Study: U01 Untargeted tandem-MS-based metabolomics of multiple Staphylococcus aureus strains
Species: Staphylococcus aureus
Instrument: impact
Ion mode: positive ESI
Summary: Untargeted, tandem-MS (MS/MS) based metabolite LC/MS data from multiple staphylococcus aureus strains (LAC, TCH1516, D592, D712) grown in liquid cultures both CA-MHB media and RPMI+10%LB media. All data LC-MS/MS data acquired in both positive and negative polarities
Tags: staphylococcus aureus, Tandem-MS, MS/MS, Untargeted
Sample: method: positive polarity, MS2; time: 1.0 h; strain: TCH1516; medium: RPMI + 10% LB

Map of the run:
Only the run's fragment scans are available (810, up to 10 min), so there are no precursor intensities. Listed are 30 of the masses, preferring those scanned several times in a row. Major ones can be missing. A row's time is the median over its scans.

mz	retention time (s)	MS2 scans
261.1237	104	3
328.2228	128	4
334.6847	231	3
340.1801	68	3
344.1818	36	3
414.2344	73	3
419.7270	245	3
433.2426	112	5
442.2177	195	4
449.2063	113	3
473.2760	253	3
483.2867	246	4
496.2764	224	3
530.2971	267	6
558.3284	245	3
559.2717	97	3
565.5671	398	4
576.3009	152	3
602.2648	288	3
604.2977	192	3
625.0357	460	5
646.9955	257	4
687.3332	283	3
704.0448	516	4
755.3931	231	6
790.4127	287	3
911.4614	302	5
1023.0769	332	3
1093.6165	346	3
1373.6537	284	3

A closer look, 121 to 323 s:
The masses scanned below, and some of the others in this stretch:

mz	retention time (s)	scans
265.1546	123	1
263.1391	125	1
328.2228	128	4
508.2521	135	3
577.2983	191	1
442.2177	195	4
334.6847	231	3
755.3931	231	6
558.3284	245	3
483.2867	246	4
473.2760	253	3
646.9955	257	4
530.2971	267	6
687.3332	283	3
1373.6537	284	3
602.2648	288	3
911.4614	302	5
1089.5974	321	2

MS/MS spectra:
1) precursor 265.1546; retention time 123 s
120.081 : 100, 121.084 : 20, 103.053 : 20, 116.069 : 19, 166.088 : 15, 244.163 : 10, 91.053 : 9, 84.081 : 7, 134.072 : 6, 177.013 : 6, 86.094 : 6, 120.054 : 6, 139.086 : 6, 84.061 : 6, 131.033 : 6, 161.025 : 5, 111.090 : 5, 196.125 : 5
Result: Likely formula C14H20N2O3 ([M+H]+, ion C14H21N2O3+). Class: Carboxylic acids and derivatives.
Assigned peaks:
- 84.081: C5H10N+ loss of C9H11NO3
- 91.053: C7H7+ loss of C7H14N2O3
- 103.053: C8H7+ loss of C6H14N2O3
- 111.090: C6H11N2+ loss of C8H10O3
- 116.069: C5H10NO2+ loss of C9H11NO
- 120.081: C8H10N+ loss of C6H11NO3
- 139.086: C7H11N2O+ loss of C7H10O2

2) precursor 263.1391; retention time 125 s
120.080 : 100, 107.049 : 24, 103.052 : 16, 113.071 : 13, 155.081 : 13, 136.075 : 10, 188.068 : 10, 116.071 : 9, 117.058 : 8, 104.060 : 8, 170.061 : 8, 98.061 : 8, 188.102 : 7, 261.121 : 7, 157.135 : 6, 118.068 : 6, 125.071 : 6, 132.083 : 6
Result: Likely formula C14H18N2O3 ([M+H]+, ion C14H19N2O3+). Class: Carboxylic acids and derivatives.
Assigned peaks:
- 107.049: C7H7O+ loss of C7H12N2O2
- 113.071: C5H9N2O+ loss of C9H10O2
- 120.080: C8H10N+ loss of C6H9NO3
- 125.071: C6H9N2O+ loss of C8H10O2
- 136.075: C8H10NO+ loss of C6H9NO2
- 155.081: C7H11N2O2+ loss of C7H8O
- 188.068: C11H10NO2+ loss of C3H9NO

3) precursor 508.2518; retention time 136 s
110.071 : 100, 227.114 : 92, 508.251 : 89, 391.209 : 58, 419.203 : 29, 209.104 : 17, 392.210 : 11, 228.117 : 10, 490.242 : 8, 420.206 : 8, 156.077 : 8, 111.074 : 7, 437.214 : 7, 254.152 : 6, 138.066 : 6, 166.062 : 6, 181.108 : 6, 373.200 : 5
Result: Likely formula C22H33N7O7 ([M+H]+, ion C22H34N7O7+). Class: Polypeptides.
Ranked candidates for C22H33N7O7 [M+H]+:
- CCC(C)C(NC(=O)CNC(=O)C1CCC(=O)N1)C(=O)NC(Cc1cnc[nH]1)C(=O)NC(C)C(=O)O (in silico) (0.21)
- something else (0.79)
Assigned peaks:
- 110.071: C5H8N3+
- 138.066: C6H8N3O+
- 181.108: C8H13N4O+
- 254.152: C17H20NO+
- 391.209: C18H27N6O4+ loss of C4H7NO3
- 419.203: C19H27N6O5+ loss of C3H7NO2
- 437.214: C19H29N6O6+ loss of C3H5NO
- 490.242: C22H32N7O6+ loss of H2O
- 508.251: precursor

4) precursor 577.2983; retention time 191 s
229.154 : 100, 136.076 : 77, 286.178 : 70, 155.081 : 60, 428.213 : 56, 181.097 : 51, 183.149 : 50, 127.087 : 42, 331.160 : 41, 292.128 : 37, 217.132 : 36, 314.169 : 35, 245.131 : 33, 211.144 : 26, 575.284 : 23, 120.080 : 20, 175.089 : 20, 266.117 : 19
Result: Likely formula C27H40N6O8 ([M+H]+, ion C27H41N6O8+). Class: Polypeptides.
Assigned peaks:
- 120.080: C8H10N+
- 127.087: C6H11N2O+
- 136.076: C8H10NO+
- 155.081: C7H11N2O2+
- 181.097: C9H13N2O2+
- 183.149: C10H19N2O+
- 211.144: C11H19N2O2+
- 217.132: C13H17N2O+
- 229.154: C11H21N2O3+
- 245.131: C19H17+
- 266.117: C17H16NO2+
- 286.178: C18H24NO2+
- 292.128: C14H18N3O4+
- 314.169: C14H24N3O5+
- 331.160: C13H23N4O6+

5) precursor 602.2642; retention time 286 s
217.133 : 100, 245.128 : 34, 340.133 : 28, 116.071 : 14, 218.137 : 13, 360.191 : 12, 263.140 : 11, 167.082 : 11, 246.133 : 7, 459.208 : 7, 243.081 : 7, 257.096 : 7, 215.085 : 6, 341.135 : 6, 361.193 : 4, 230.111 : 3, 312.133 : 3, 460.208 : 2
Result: Likely formula C29H39N5O7S ([M+H]+, ion C29H40N5O7S+).
Ranked candidates for C29H39N5O7S [M+H]+:
- CSCCC(NC(=O)C1CCC(=O)N1)C(=O)N1CCCC1C(=O)NC(Cc1ccccc1)C(=O)N1CCCC1C(=O)O (in silico) (0.22)
- something else (0.78)
Assigned peaks:
- 116.071: C5H10NO2+
- 167.082: C8H11N2O2+
- 217.133: C13H17N2O+
- 245.128: C14H17N2O2+

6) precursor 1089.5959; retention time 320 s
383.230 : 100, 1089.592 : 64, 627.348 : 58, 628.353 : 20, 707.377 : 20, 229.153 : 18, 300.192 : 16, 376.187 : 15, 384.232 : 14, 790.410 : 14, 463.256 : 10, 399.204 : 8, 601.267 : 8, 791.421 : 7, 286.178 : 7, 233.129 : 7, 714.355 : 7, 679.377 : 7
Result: Likely formula C55H80N10O13 ([M+H]+, ion C55H81N10O13+). Class: Polypeptides.
Ranked candidates for C55H80N10O13 [M+H]+:
- CCC(C)C(NC(=O)C1CCCN1C(=O)CNC(=O)C1CCCN1C(=O)C(Cc1ccccc1)NC(=O)C1CCCN1C(=O)C(Cc1ccc(O)cc1)NC(=O)C(NC(=O)C(CC(C)C)NC(=O)C(N)CO)C(C)C)C(=O)O (0.50)
- something else (0.50)
Assigned peaks:
- 229.153: C11H21N2O3+
- 233.129: C13H17N2O2+
- 1089.592: precursor

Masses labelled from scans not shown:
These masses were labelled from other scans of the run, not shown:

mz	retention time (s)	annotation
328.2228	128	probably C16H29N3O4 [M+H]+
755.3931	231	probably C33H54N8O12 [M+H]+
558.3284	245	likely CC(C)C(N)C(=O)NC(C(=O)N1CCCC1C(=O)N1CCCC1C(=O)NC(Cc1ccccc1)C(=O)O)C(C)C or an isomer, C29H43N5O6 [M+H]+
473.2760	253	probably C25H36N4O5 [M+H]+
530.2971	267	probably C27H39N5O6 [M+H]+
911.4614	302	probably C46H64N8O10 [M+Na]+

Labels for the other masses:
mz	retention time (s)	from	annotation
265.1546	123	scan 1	probably C14H20N2O3 [M+H]+
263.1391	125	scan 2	probably C14H18N2O3 [M+H]+
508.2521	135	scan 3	probably C22H33N7O7 [M+H]+
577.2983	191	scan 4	probably C27H40N6O8 [M+H]+
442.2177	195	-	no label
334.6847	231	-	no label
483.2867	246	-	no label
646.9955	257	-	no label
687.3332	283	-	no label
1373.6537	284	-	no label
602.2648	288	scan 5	probably C29H39N5O7S [M+H]+
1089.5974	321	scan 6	probably C55H80N10O13 [M+H]+